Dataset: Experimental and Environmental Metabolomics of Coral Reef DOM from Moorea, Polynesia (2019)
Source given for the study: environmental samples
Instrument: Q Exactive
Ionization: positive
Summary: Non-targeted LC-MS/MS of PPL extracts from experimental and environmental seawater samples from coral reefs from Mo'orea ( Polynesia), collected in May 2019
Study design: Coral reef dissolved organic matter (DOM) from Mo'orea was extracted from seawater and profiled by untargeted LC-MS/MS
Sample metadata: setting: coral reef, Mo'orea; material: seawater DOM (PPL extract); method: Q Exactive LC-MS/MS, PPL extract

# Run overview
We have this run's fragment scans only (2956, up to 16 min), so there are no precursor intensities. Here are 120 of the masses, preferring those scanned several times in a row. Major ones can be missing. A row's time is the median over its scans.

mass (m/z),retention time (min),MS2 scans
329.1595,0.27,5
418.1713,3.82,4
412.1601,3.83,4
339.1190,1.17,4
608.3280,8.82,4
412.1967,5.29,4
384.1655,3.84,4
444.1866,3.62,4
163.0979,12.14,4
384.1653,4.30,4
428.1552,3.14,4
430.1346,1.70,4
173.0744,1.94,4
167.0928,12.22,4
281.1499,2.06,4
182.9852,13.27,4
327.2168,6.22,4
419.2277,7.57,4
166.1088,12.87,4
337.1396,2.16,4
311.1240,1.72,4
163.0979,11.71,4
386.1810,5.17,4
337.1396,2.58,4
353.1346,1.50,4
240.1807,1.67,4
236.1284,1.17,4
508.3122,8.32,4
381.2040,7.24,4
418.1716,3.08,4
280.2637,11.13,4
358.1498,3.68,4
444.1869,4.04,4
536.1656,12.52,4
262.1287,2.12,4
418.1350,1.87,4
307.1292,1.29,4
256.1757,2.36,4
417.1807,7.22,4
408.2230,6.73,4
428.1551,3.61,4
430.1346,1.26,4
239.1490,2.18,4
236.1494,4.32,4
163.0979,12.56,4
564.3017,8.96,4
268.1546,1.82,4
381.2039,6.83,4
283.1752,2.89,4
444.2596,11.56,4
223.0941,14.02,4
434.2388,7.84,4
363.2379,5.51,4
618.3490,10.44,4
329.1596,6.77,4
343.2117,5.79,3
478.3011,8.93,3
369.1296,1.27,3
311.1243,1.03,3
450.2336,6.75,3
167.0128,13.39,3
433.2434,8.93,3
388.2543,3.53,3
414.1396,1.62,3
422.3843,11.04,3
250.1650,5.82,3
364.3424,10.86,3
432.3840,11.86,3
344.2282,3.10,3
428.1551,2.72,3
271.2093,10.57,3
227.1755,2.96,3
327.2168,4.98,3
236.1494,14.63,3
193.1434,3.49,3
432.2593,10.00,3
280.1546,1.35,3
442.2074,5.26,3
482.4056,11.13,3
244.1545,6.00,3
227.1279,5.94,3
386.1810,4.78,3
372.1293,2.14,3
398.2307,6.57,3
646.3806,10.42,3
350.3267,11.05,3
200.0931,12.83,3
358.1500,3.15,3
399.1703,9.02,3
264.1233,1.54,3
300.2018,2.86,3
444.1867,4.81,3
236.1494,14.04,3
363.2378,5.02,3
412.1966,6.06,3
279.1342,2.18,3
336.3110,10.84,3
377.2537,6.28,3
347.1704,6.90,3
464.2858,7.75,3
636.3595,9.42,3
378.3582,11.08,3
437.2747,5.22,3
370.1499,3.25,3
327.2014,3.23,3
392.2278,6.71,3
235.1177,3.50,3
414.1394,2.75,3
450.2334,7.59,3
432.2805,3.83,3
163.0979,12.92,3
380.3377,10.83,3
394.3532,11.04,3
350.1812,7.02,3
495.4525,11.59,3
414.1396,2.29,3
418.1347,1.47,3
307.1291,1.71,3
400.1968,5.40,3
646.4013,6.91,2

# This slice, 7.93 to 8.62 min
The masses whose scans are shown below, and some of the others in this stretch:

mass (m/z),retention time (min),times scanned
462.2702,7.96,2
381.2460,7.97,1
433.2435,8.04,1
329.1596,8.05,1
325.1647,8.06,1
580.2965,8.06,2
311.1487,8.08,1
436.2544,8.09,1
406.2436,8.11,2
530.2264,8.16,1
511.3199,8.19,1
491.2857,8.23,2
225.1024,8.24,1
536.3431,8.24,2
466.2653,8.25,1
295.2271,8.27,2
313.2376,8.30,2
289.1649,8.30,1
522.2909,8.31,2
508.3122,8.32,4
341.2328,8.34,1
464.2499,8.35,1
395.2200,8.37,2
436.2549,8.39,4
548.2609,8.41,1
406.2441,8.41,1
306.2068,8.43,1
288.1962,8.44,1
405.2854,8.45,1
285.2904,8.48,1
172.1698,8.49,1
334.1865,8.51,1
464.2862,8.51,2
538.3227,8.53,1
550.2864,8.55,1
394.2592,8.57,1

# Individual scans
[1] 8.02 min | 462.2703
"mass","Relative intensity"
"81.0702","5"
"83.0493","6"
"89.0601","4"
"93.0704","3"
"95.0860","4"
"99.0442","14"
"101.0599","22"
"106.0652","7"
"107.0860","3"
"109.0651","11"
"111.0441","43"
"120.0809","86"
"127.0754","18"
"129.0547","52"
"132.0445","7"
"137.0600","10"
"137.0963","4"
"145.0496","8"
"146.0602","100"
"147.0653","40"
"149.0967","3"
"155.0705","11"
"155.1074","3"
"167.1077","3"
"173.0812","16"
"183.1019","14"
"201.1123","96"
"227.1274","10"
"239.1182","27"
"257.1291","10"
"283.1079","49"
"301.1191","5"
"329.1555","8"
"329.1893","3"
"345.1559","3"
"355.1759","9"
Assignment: Best ion formula, uncertain: C22H40NO9+. This ion alone may not settle the call. Estimated probability 0.73.
Annotated peaks: 81.0702 C6H9+; 83.0493 C5H7O+; 99.0442 C5H7O2+; 101.0599 C5H9O2+; 106.0652 C7H8N+; 109.0651 C7H9O+; 111.0441 C6H7O2+; 120.0809 C8H10N+; 127.0754 C7H11O2+; 132.0445 C8H6NO+; 137.0600 C8H9O2+; 145.0496 C6H9O4+; 146.0602 C9H8NO+; 155.0705 C8H11O3+; 173.0812 C8H13O4+; 183.1019 C10H15O3+; 201.1123 C10H17O4+; 227.1274 C12H19O4+

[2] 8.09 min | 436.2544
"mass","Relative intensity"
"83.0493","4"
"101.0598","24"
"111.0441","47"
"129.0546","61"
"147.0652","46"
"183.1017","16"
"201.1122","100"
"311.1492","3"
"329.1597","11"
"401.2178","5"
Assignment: [M+NH4]+ of C20H34O9; best candidate, uncertain: (AA-BD)2 linear, O=C(O)CCCCC(=O)OCCCCOC(=O)CCCCC(=O)OCCCCO. Estimated probability 0.63. Class: Hydroxy acids and derivatives.
Structure candidates for C20H34O9 [M+NH4]+, most likely first: (AA-BD)2 linear, O=C(O)CCCCC(=O)OCCCCOC(=O)CCCCC(=O)OCCCCO, p=0.63; other, p=0.37
Annotated peaks: 83.0493 C5H7O+; 101.0598 C5H9O2+; 111.0441 C6H7O2+; 147.0652 C6H11O4+; 183.1017 C10H15O3+; 201.1122 C10H17O4+; 401.2178 C20H33O8+ loss of H2O + NH3

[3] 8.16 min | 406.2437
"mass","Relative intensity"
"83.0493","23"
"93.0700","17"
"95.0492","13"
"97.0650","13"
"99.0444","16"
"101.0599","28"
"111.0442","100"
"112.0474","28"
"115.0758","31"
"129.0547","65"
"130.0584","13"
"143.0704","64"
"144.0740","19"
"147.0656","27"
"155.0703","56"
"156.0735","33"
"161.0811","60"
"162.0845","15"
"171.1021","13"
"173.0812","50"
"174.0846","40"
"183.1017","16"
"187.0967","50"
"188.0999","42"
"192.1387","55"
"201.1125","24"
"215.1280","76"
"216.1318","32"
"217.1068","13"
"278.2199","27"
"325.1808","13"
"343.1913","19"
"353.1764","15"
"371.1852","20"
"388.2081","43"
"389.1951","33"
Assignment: Best ion formula, uncertain: C19H36NO8+. Estimated probability 0.83.
Annotated peaks: 83.0493 C5H7O+; 93.0700 C7H9+; 95.0492 C6H7O+; 97.0650 C6H9O+; 99.0444 C5H7O2+; 101.0599 C5H9O2+; 111.0442 C6H7O2+; 115.0758 C6H11O2+; 143.0704 C7H11O3+; 147.0656 C6H11O4+; 155.0703 C8H11O3+; 161.0811 C7H13O4+; 171.1021 C9H15O3+; 173.0812 C8H13O4+; 183.1017 C10H15O3+; 187.0967 C9H15O4+; 192.1387 C12H18NO+; 201.1125 C10H17O4+; 215.1280 C11H19O4+ loss of C8H17NO4; 217.1068 C10H17O5+ loss of C9H19NO3

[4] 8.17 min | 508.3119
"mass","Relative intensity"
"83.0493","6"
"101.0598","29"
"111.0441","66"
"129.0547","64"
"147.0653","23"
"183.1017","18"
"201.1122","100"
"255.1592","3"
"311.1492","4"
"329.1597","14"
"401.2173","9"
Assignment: [M+NH4]+ of C24H42O10, probably O=C(CCCCC(=O)OCCCCOC(=O)CCCCC(=O)OCCCCO)OCCCCO. Estimated probability 0.78. Class: Carboxylic acids and derivatives.
Structure candidates for C24H42O10 [M+NH4]+, most likely first: O=C(CCCCC(=O)OCCCCOC(=O)CCCCC(=O)OCCCCO)OCCCCO, p=0.78; other, p=0.22
Annotated peaks: 83.0493 C5H7O+; 101.0598 C5H9O2+; 111.0441 C6H7O2+; 147.0653 C6H11O4+; 183.1017 C10H15O3+; 201.1122 C10H17O4+ (*C(=O)CCCCC(=O)OCCCCO)

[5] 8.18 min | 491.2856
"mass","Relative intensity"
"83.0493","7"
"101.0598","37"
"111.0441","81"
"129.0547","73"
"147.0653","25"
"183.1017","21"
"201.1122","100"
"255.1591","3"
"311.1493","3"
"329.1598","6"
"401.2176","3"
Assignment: [M+H]+ of C24H42O10, probably O=C(CCCCC(=O)OCCCCOC(=O)CCCCC(=O)OCCCCO)OCCCCO. Estimated probability 0.72. Class: Carboxylic acids and derivatives.
Structure candidates for C24H42O10 [M+H]+, most likely first: O=C(CCCCC(=O)OCCCCOC(=O)CCCCC(=O)OCCCCO)OCCCCO, p=0.72; other, p=0.28
Annotated peaks: 83.0493 C5H7O+; 101.0598 C5H9O2+; 111.0441 C6H7O2+; 147.0653 C6H11O4+; 183.1017 C10H15O3+; 201.1122 C10H17O4+ (*C(=O)CCCCC(=O)OCCCCO); 329.1598 C16H25O7+ loss of C8H18O3

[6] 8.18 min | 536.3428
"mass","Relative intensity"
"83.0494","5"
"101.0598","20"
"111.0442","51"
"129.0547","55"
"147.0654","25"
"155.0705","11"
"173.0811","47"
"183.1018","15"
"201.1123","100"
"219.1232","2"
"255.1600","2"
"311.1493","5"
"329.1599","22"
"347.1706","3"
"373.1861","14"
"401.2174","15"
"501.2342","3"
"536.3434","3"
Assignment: Likely formula C26H46O10 ([M+NH4]+, ion C26H50NO10+). Estimated probability 0.84.
Annotated peaks: 83.0494 C5H7O+; 101.0598 C5H9O2+; 111.0442 C6H7O2+; 147.0654 C6H11O4+; 155.0705 C8H11O3+; 173.0811 C8H13O4+; 183.1018 C10H15O3+; 201.1123 C10H17O4+; 536.3434 C26H50NO10+ precursor

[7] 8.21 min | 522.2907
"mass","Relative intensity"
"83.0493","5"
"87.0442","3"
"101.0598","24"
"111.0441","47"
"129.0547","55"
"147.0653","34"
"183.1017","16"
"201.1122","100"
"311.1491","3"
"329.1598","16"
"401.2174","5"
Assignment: Likely formula C24H40O11 ([M+NH4]+, ion C24H44NO11+). Estimated probability 0.85.
Annotated peaks: 83.0493 C5H7O+; 101.0598 C5H9O2+; 111.0441 C6H7O2+; 147.0653 C6H11O4+; 183.1017 C10H15O3+; 201.1122 C10H17O4+; 329.1598 C16H25O7+ loss of C8H19NO4; 401.2174 C20H33O8+ loss of C4H11NO3

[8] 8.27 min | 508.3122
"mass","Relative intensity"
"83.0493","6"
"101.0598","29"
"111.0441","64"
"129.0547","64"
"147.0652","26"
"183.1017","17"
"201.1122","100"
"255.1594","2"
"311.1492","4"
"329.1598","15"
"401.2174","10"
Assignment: [M+NH4]+ of C24H42O10, probably O=C(CCCCC(=O)OCCCCOC(=O)CCCCC(=O)OCCCCO)OCCCCO. Estimated probability 0.78. Class: Carboxylic acids and derivatives.
Structure candidates for C24H42O10 [M+NH4]+, most likely first: O=C(CCCCC(=O)OCCCCOC(=O)CCCCC(=O)OCCCCO)OCCCCO, p=0.78; other, p=0.22
Annotated peaks: 83.0493 C5H7O+; 101.0598 C5H9O2+; 111.0441 C6H7O2+; 147.0652 C6H11O4+; 183.1017 C10H15O3+; 201.1122 C10H17O4+ (*C(=O)CCCCC(=O)OCCCCO)

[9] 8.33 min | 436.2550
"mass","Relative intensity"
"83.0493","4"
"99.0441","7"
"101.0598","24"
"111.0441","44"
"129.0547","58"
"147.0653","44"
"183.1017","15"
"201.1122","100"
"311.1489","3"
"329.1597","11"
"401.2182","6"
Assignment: [M+NH4]+ of C20H34O9; best candidate, uncertain: (AA-BD)2 linear, O=C(O)CCCCC(=O)OCCCCOC(=O)CCCCC(=O)OCCCCO. Estimated probability 0.63. Class: Hydroxy acids and derivatives.
Structure candidates for C20H34O9 [M+NH4]+, most likely first: (AA-BD)2 linear, O=C(O)CCCCC(=O)OCCCCOC(=O)CCCCC(=O)OCCCCO, p=0.63; other, p=0.37
Annotated peaks: 83.0493 C5H7O+; 99.0441 C5H7O2+; 101.0598 C5H9O2+; 111.0441 C6H7O2+; 147.0653 C6H11O4+; 183.1017 C10H15O3+; 201.1122 C10H17O4+; 401.2182 C20H33O8+ loss of H2O + NH3

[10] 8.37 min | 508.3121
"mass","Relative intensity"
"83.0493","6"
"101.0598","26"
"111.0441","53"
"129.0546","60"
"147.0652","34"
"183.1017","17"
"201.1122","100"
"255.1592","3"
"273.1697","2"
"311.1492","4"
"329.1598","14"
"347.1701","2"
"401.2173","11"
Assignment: [M+NH4]+ of C24H42O10, probably O=C(CCCCC(=O)OCCCCOC(=O)CCCCC(=O)OCCCCO)OCCCCO. Estimated probability 0.78. Class: Carboxylic acids and derivatives.
Structure candidates for C24H42O10 [M+NH4]+, most likely first: O=C(CCCCC(=O)OCCCCOC(=O)CCCCC(=O)OCCCCO)OCCCCO, p=0.78; other, p=0.22
Annotated peaks: 83.0493 C5H7O+; 101.0598 C5H9O2+; 111.0441 C6H7O2+; 147.0652 C6H11O4+; 183.1017 C10H15O3+; 201.1122 C10H17O4+ (*C(=O)CCCCC(=O)OCCCCO)

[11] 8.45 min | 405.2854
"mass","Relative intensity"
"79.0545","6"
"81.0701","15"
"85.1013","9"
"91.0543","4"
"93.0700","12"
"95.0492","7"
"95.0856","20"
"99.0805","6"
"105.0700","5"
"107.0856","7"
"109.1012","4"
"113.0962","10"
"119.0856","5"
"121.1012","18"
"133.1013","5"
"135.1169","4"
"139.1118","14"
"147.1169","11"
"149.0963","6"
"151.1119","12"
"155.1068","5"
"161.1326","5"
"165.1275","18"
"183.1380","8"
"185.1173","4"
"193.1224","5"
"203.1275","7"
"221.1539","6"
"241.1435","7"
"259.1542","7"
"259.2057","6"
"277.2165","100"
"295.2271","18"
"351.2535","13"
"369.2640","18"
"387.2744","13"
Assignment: A weak lead: MG 18:1;O3, C21H40O7, [M+H]+. Estimated probability 0.54.
Annotated peaks: 79.0545 C6H7+; 81.0701 C6H9+; 85.1013 C6H13+; 91.0543 C7H7+; 93.0700 C7H9+; 95.0492 C6H7O+; 95.0856 C7H11+; 99.0805 C6H11O+; 105.0700 C8H9+; 107.0856 C8H11+; 109.1012 C8H13+; 113.0962 C7H13O+; 119.0856 C9H11+; 121.1012 C9H13+; 133.1013 C10H13+; 135.1169 C10H15+; 139.1118 C9H15O+; 147.1169 C11H15+; 149.0963 C10H13O+; 151.1119 C10H15O+; 155.1068 C9H15O2+; 161.1326 C12H17+; 165.1275 C11H17O+; 183.1380 C11H19O2+; 185.1173 C10H17O3+; 193.1224 C12H17O2+; 203.1275 C10H19O4+; 221.1539 C14H21O2+; 259.1542 C13H23O5+ loss of C8H18O2; 259.2057 C18H27O+; 277.2165 C18H29O2+; 295.2271 C18H31O3+; 351.2535 C21H35O4+ loss of 3 H2O; 369.2640 C21H37O5+ loss of 2 H2O; 387.2744 C21H39O6+ loss of H2O

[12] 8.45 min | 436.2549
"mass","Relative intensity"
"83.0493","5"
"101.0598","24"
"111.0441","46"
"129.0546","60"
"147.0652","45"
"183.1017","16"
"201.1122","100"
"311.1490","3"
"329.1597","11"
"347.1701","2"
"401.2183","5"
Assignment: [M+NH4]+ of C20H34O9; best candidate, uncertain: (AA-BD)2 linear, O=C(O)CCCCC(=O)OCCCCOC(=O)CCCCC(=O)OCCCCO. Estimated probability 0.63. Class: Hydroxy acids and derivatives.
Structure candidates for C20H34O9 [M+NH4]+, most likely first: (AA-BD)2 linear, O=C(O)CCCCC(=O)OCCCCOC(=O)CCCCC(=O)OCCCCO, p=0.63; other, p=0.37
Annotated peaks: 83.0493 C5H7O+; 101.0598 C5H9O2+; 111.0441 C6H7O2+; 147.0652 C6H11O4+; 183.1017 C10H15O3+; 201.1122 C10H17O4+; 401.2183 C20H33O8+ loss of H2O + NH3

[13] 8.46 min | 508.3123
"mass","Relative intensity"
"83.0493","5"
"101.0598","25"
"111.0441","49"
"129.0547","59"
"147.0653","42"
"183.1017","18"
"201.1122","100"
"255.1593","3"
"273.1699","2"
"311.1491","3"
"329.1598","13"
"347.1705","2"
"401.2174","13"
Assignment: [M+NH4]+ of C24H42O10, probably O=C(CCCCC(=O)OCCCCOC(=O)CCCCC(=O)OCCCCO)OCCCCO. Estimated probability 0.78. Class: Carboxylic acids and derivatives.
Structure candidates for C24H42O10 [M+NH4]+, most likely first: O=C(CCCCC(=O)OCCCCOC(=O)CCCCC(=O)OCCCCO)OCCCCO, p=0.78; other, p=0.22
Annotated peaks: 83.0493 C5H7O+; 101.0598 C5H9O2+; 111.0441 C6H7O2+; 147.0653 C6H11O4+; 183.1017 C10H15O3+; 201.1122 C10H17O4+ (*C(=O)CCCCC(=O)OCCCCO)

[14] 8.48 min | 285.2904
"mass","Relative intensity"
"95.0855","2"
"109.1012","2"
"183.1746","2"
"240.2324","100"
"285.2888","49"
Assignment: Likely N-[3-(Dimethylamino)propyl]dodecanamide, CCCCCCCCCCCC(=O)NCCCN(C)C or a close isomer (C17H36N2O, [M+H]+). Estimated probability 0.88. Class: Fatty Acyls.
Annotated peaks: 240.2324 C15H30NO+ loss of C2H7N; 285.2888 C17H37N2O+ precursor

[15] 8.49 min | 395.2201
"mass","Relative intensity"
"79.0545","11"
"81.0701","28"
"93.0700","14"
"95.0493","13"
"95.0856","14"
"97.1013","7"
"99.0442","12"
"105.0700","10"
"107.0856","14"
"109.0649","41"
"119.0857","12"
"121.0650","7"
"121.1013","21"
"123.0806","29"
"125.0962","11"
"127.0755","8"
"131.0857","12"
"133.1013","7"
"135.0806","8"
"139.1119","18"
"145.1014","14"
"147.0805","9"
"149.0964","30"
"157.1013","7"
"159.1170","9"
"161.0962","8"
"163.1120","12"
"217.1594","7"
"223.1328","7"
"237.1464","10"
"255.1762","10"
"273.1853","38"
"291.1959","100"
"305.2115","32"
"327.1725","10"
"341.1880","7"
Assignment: Best ion formula, uncertain: C23H32NaO4+. This ion alone may not settle the call. Estimated probability 0.58.
Annotated peaks: 79.0545 C6H7+; 81.0701 C6H9+; 93.0700 C7H9+; 95.0493 C6H7O+; 95.0856 C7H11+; 97.1013 C7H13+; 99.0442 C5H7O2+; 105.0700 C8H9+; 107.0856 C8H11+; 109.0649 C7H9O+; 119.0857 C9H11+; 121.0650 C8H9O+; 121.1013 C9H13+; 123.0806 C8H11O+; 125.0962 C8H13O+; 127.0755 C7H11O2+; 131.0857 C10H11+; 133.1013 C10H13+; 135.0806 C9H11O+; 139.1119 C9H15O+; 145.1014 C11H13+; 147.0805 C10H11O+; 149.0964 C10H13O+; 157.1013 C12H13+; 159.1170 C12H15+; 161.0962 C11H13O+; 163.1120 C11H15O+; 217.1594 C15H21O+ loss of C8H11NaO3; 223.1328 C13H19O3+ loss of C10H13NaO; 237.1464 C12H22NaO3+ loss of C11H10O; 273.1853 C18H25O2+ loss of C5H7NaO2; 291.1959 C18H27O3+ loss of C5H5NaO; 305.2115 C19H29O3+ loss of C4H3NaO

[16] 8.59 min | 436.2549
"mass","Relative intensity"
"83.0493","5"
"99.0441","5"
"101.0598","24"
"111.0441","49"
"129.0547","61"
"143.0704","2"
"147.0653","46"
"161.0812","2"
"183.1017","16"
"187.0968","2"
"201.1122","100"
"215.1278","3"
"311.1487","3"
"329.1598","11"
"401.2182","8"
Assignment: [M+NH4]+ of C20H34O9; best candidate, uncertain: (AA-BD)2 linear, O=C(O)CCCCC(=O)OCCCCOC(=O)CCCCC(=O)OCCCCO. Estimated probability 0.63. Class: Hydroxy acids and derivatives.
Structure candidates for C20H34O9 [M+NH4]+, most likely first: (AA-BD)2 linear, O=C(O)CCCCC(=O)OCCCCOC(=O)CCCCC(=O)OCCCCO, p=0.63; other, p=0.37
Annotated peaks: 83.0493 C5H7O+; 99.0441 C5H7O2+; 101.0598 C5H9O2+; 111.0441 C6H7O2+; 147.0653 C6H11O4+; 183.1017 C10H15O3+; 201.1122 C10H17O4+; 401.2182 C20H33O8+ loss of H2O + NH3

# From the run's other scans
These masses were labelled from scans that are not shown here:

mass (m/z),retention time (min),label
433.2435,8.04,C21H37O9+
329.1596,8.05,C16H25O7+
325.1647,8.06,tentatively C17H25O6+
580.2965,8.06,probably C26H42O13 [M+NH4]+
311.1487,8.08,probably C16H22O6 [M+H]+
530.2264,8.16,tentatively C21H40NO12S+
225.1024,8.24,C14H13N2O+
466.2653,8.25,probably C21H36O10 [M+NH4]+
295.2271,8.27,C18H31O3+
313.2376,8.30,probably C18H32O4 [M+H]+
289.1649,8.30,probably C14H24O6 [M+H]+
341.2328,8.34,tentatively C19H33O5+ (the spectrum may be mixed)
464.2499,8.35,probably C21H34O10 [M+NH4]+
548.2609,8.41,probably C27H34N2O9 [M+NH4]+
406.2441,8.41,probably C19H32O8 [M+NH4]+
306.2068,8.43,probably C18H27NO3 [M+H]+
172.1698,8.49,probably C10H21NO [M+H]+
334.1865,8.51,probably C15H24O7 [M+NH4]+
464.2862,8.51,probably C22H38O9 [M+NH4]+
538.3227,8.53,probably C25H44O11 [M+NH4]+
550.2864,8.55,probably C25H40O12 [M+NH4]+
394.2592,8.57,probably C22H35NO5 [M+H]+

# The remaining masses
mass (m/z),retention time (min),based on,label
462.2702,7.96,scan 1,tentatively C22H40NO9+
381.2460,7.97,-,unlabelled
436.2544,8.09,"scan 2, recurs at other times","tentatively (AA-BD)2 linear, C20H34O9 [M+NH4]+, usually a lab contaminant (perhaps background, or a peak's tail)"
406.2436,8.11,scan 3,tentatively C19H36NO8+
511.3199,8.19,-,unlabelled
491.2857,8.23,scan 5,"likely O=C(CCCCC(=O)OCCCCOC(=O)CCCCC(=O)OCCCCO)OCCCCO, C24H42O10 [M+H]+, usually a lab contaminant"
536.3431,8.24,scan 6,probably C26H46O10 [M+NH4]+
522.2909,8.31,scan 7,probably C24H40O11 [M+NH4]+
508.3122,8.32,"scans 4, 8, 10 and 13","likely O=C(CCCCC(=O)OCCCCOC(=O)CCCCC(=O)OCCCCO)OCCCCO, C24H42O10 [M+NH4]+, usually a lab contaminant"
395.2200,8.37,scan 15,tentatively C23H32NaO4+
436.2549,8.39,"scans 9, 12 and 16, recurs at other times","tentatively (AA-BD)2 linear, C20H34O9 [M+NH4]+, usually a lab contaminant (perhaps background, or a peak's tail)"
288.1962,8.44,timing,probably [M+H-H2O]+ of the molecule that gives 306.2068 (C18H27NO3)
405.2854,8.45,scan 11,"tentatively MG 18:1;O3, C21H40O7 [M+H]+"
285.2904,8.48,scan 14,"likely N-[3-(Dimethylamino)propyl]dodecanamide or an isomer, C17H36N2O [M+H]+, usually a lab contaminant"

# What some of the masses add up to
- At 8.43 min, 2 masses probably come from one molecule, C18H27NO3: 306.2068 [M+H]+ and 288.1962 [M+H-H2O]+.